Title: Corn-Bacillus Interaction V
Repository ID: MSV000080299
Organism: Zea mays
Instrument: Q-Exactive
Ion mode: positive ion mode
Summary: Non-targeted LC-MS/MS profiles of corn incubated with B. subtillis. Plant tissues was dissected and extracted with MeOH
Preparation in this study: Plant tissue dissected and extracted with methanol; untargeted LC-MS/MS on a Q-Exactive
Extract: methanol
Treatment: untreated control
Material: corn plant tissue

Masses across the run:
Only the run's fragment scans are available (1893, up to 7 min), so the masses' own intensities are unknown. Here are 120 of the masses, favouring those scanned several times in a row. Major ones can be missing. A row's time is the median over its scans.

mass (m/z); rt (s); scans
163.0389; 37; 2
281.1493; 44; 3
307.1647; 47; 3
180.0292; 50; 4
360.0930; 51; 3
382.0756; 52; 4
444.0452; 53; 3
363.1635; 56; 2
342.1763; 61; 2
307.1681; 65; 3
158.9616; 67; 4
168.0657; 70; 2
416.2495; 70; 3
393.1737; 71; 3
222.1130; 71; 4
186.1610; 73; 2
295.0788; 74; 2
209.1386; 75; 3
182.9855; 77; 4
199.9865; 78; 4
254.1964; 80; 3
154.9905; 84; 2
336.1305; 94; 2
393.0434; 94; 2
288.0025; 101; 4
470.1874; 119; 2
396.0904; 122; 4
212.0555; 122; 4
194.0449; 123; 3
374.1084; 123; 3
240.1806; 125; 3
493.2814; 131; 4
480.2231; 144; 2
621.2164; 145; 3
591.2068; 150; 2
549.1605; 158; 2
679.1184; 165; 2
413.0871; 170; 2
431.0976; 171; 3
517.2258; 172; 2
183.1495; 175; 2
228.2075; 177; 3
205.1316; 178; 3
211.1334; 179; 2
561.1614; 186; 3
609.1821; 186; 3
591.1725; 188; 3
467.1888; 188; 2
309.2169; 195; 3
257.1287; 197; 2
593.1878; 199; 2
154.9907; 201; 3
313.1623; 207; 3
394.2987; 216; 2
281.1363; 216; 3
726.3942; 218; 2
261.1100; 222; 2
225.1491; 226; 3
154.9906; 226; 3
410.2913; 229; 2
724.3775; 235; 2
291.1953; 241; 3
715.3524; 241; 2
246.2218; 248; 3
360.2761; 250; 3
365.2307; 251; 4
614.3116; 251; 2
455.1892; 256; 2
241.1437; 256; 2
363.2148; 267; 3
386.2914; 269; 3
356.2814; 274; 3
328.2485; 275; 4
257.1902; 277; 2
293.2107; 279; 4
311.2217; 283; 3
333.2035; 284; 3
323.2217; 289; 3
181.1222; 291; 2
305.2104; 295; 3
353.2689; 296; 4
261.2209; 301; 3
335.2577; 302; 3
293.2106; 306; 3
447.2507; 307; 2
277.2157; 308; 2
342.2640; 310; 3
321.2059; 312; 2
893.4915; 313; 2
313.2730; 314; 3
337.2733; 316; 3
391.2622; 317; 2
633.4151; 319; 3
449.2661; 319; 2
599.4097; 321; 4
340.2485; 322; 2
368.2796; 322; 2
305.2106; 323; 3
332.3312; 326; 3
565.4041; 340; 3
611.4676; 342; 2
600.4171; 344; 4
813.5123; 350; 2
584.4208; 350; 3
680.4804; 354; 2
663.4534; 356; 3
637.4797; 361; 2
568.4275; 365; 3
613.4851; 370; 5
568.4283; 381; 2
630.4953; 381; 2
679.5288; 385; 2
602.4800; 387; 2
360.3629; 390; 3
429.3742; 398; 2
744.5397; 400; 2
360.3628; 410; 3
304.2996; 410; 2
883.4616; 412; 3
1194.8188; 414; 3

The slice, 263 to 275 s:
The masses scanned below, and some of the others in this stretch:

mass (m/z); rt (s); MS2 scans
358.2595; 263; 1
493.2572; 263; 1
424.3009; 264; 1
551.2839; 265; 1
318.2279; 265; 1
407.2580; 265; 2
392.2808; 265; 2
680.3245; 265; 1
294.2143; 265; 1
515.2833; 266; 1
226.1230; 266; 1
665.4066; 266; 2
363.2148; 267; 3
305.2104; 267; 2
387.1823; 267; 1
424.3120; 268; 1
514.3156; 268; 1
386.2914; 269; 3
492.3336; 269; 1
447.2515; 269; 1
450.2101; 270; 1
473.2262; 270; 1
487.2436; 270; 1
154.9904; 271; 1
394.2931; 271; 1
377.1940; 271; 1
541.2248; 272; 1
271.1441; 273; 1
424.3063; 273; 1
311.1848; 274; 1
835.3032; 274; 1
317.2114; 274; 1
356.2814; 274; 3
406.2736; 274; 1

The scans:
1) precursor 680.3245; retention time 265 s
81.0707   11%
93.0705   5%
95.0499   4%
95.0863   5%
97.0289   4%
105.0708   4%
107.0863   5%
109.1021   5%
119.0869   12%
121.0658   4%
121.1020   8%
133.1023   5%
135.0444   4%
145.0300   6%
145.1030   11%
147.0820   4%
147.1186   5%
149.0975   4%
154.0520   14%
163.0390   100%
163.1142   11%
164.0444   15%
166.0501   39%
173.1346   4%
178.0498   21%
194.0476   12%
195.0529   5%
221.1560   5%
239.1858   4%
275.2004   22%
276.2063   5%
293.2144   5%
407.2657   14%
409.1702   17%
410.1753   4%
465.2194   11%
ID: Low-mass fragments fit 121.1020 C9H13+, 107.0863 C8H11+, 95.0863 C7H11+, 93.0705 C7H9+, 81.0707 C6H9+.

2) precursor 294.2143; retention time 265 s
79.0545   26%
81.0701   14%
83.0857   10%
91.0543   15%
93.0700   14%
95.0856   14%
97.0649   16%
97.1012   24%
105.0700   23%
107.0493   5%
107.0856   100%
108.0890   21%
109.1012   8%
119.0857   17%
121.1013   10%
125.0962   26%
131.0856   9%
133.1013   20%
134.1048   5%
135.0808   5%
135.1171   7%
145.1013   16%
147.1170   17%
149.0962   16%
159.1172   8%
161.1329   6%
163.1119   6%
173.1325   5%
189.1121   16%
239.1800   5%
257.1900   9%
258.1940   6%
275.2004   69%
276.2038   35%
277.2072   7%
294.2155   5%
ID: Composition C18H29O3+; not identified further. The selected precursor is its M+1 isotope peak.

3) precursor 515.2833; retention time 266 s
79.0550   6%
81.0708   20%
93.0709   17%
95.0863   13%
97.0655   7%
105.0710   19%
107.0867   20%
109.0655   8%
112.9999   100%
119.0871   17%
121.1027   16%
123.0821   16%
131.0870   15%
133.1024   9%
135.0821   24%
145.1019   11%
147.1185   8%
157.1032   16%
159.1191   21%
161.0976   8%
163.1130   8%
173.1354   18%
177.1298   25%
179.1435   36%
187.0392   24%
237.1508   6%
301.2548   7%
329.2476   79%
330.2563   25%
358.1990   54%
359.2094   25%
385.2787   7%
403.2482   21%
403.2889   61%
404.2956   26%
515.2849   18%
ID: Low-mass fragments fit 145.1019 C11H13+, 109.0655 C7H9O+, 97.0655 C6H9O+, 95.0863 C7H11+, 81.0708 C6H9+, 79.0550 C6H7+.

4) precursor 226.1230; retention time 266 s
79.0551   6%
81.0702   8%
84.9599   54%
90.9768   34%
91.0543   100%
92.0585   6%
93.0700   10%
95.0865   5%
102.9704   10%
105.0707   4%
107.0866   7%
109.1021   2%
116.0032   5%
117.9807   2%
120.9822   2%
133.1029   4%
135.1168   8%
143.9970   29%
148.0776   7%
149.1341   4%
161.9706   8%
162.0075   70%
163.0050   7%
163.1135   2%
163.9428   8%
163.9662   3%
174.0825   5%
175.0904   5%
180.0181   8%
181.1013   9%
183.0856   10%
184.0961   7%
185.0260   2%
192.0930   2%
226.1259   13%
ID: Best ion formula, uncertain: C15H16NO+. Much of the strong signal is not assigned to this ion.

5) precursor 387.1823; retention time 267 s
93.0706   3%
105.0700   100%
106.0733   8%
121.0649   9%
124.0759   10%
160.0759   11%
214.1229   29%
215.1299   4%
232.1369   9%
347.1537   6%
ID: C22H27O6+; most likely C22H26O6 as [M+H]+. No structure assigned. A better scan would help confirm this.
Peak assignments: 105.0700 C8H9+ | 121.0649 C8H9O+
Structure candidates for C22H26O6 [M+H]+, most likely first: Cc1ccc(C2OC3COC(c4ccc(C)cc4)OC3C(C(O)CO)O2)cc1: 0.41 | Cc1ccc(C2OCC(C3OC(c4ccc(C)cc4)OC3C(O)CO)O2)cc1: 0.04 | Cc1ccc(C2OCC(C(O)C(O)C3COC(c4ccc(C)cc4)O3)O2)cc1: 0.03 | something else: 0.52

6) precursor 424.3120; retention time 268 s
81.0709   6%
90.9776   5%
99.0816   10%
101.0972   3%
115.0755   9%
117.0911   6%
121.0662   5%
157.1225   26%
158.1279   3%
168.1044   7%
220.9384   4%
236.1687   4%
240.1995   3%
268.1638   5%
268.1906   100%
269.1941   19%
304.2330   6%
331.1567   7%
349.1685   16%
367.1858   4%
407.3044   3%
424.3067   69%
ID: Low-mass fragments fit 157.1225 C9H17O2+, 117.0911 C6H13O2+, 115.0755 C6H11O2+.

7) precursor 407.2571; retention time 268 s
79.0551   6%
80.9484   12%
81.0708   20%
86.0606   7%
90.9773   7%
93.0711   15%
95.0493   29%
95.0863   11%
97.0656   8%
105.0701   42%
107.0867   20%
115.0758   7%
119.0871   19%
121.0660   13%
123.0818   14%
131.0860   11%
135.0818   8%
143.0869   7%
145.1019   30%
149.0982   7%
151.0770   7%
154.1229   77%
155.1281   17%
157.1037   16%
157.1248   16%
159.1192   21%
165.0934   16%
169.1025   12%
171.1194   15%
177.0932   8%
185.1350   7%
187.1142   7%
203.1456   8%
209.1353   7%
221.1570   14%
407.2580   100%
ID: Composition C27H35O3+; not identified further. A better scan would help confirm this.

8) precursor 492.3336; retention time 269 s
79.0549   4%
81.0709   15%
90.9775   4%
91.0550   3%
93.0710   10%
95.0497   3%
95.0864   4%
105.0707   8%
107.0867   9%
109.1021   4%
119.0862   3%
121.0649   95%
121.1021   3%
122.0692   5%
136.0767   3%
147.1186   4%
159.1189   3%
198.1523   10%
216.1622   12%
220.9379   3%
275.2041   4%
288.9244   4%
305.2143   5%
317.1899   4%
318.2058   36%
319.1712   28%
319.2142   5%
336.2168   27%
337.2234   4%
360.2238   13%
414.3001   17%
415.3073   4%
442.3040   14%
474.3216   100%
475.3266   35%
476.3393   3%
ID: Best ion formula, uncertain: C28H46NO6+. A better scan would help confirm this.
Peak assignments: 81.0709 C6H9+ | 95.0864 C7H11+ | 105.0707 C8H9+ | 109.1021 C8H13+ | 121.0649 C8H9O+ | 318.2058 C19H28NO3+ (C9H18O3 lost) | 336.2168 C19H30NO4+ (C9H16O2 lost) | 414.3001 C26H40NO3+ (C2H6O3 lost) | 474.3216 C28H44NO5+ (H2O lost)

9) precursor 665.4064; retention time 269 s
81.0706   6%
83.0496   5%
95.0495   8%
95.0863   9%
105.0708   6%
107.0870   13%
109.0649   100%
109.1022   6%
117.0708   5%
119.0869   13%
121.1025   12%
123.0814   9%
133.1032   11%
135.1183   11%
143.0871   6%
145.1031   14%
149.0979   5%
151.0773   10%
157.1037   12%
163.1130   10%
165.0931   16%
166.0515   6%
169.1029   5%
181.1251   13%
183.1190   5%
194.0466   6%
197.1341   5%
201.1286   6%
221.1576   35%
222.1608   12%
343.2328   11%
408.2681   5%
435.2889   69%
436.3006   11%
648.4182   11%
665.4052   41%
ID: Low-mass fragments fit 109.0649 C7H9O+, 95.0863 C7H11+, 95.0495 C6H7O+, 83.0496 C5H7O+, 81.0706 C6H9+.

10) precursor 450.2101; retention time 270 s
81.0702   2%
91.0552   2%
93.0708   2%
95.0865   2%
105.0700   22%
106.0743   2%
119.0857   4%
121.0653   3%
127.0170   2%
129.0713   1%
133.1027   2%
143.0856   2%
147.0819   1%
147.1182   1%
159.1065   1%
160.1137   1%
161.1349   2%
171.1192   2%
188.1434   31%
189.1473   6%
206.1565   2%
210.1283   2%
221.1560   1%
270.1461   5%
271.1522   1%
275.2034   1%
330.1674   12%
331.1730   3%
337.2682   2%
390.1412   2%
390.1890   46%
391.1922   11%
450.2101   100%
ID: Precursor loses C2H4O2 to 390.1890, C6H12O6 to 270.1461. Low-mass fragments fit 143.0856 C11H11+, 121.0653 C8H9O+, 119.0857 C9H11+, 105.0700 C8H9+, 81.0702 C6H9+.

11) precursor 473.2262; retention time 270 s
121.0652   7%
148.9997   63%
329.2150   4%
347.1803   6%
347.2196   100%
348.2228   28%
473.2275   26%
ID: Best ion formula, uncertain: C21H39NaO8P+.
Peak assignments: 121.0652 C8H9O+ | 347.2196 C19H32NaO4+ (C2H7O4P lost) | 473.2275 C21H39NaO8P+ precursor
Structure candidates for C21H39O8P [M+Na]+, most likely first: CCC=CCCCCCCCC(=O)OC(COC(=O)CCC)COP(=O)(O)OCC: 0.10 | something else: 0.90

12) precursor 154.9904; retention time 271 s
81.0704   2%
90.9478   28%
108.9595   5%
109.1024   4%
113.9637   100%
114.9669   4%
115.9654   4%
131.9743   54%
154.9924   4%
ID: Reads as inorganic or metal-containing ion.

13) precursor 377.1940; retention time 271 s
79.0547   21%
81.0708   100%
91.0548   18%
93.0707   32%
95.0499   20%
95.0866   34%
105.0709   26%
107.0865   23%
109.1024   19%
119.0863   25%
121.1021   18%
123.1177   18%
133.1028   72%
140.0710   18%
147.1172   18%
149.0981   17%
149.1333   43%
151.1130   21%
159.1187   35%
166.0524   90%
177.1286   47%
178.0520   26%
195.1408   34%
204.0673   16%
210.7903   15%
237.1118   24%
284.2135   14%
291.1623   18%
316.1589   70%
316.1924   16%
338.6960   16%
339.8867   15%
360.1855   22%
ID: Low-mass fragments fit 149.1333 C11H17+, 147.1172 C11H15+, 140.0710 C7H10NO2+, 123.1177 C9H15+, 121.1021 C9H13+, 119.0863 C9H11+, 95.0499 C6H7O+, 93.0707 C7H9+, 91.0548 C7H7+, 81.0708 C6H9+, 79.0547 C6H7+.

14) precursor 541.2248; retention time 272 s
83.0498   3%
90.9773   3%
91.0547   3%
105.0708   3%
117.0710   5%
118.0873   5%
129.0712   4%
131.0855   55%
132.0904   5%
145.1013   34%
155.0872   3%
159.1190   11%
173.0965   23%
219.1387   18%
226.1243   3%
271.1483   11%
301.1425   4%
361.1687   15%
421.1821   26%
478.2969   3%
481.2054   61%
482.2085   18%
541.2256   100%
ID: Best ion formula, uncertain: C24H38NaO12+.
Peak assignments: 83.0498 C5H7O+ | 91.0547 C7H7+ | 105.0708 C8H9+ | 131.0855 C10H11+ | 145.1013 C11H13+ | 173.0965 C12H13O+ | 219.1387 C14H19O2+ | 271.1483 C21H19+ | 301.1425 C16H22NaO4+ | 421.1821 C20H30NaO8+ (C4H8O4 lost) | 481.2054 C22H34NaO10+ (C2H4O2 lost) | 541.2256 C24H38NaO12+ precursor
Structure candidates for C24H38O12 [M+Na]+, most likely first: (3,5,7,9,11-pentaacetyloxy-10-methylundecyl) acetate, CC(=O)OCCC(CC(CC(CC(OC(C)=O)C(C)COC(C)=O)OC(C)=O)OC(C)=O)OC(C)=O: 0.16 | something else: 0.84

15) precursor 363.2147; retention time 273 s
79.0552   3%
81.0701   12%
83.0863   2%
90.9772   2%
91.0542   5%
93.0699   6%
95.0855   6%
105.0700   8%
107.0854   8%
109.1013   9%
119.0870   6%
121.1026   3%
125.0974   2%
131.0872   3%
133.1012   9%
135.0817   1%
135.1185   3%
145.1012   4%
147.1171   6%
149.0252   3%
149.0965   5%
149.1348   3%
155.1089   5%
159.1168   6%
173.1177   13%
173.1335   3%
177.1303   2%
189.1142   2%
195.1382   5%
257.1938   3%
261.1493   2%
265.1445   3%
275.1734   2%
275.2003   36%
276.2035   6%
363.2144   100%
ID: C19H32NaO5+; most likely C19H32O5 as [M+Na]+. No structure assigned. A better scan would help confirm this.
Peak assignments: 79.0552 C6H7+ | 81.0701 C6H9+ | 83.0863 C6H11+ | 91.0542 C7H7+ | 93.0699 C7H9+ | 95.0855 C7H11+ | 105.0700 C8H9+ | 107.0854 C8H11+ | 109.1013 C8H13+ | 133.1012 C10H13+ | 145.1012 C11H13+ | 147.1171 C11H15+ | 149.0965 C10H13O+ | 159.1168 C12H15+ | 173.1177 C9H17O3+ (C10H15NaO2 lost) | 173.1335 C13H17+ | 195.1382 C12H19O2+ (C7H13NaO3 lost) | 261.1493 C16H21O3+ | 265.1445 C15H21O4+ | 275.2003 C18H27O2+ | 363.2144 C19H32NaO5+ precursor

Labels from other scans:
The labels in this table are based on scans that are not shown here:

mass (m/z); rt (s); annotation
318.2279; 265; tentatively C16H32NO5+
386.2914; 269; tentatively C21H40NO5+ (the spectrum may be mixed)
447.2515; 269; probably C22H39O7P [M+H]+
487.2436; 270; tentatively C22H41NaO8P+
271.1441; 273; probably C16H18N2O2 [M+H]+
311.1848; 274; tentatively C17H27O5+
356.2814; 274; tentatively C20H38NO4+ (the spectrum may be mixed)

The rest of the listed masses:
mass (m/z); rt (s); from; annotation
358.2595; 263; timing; probably [M+NH4]+ of the molecule that gives 363.2148 (C19H32O5)
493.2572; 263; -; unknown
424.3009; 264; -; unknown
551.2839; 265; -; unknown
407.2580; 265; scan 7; probably C27H35O3+
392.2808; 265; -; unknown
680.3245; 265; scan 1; unknown
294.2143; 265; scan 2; perhaps an isotope peak of C18H29O3+
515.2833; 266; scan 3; unknown
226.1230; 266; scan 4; tentatively C15H16NO+ (the spectrum may be mixed)
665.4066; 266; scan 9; unknown
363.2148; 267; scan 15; probably C19H32O5 [M+Na]+
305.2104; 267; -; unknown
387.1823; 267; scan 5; probably C22H26O6 [M+H]+
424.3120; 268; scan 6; unknown
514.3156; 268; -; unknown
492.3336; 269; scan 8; tentatively C28H46NO6+
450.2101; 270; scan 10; unknown
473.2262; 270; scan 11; tentatively C21H39NaO8P+
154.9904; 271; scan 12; probably an inorganic or metal-containing ion
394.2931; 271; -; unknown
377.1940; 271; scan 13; unknown
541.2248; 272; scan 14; tentatively C24H38NaO12+
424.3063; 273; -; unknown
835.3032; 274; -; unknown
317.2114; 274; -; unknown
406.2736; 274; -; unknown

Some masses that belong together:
- At 267 s, 2 masses probably come from one molecule, C19H32O5: 363.2148 [M+Na]+ and 358.2595 [M+NH4]+.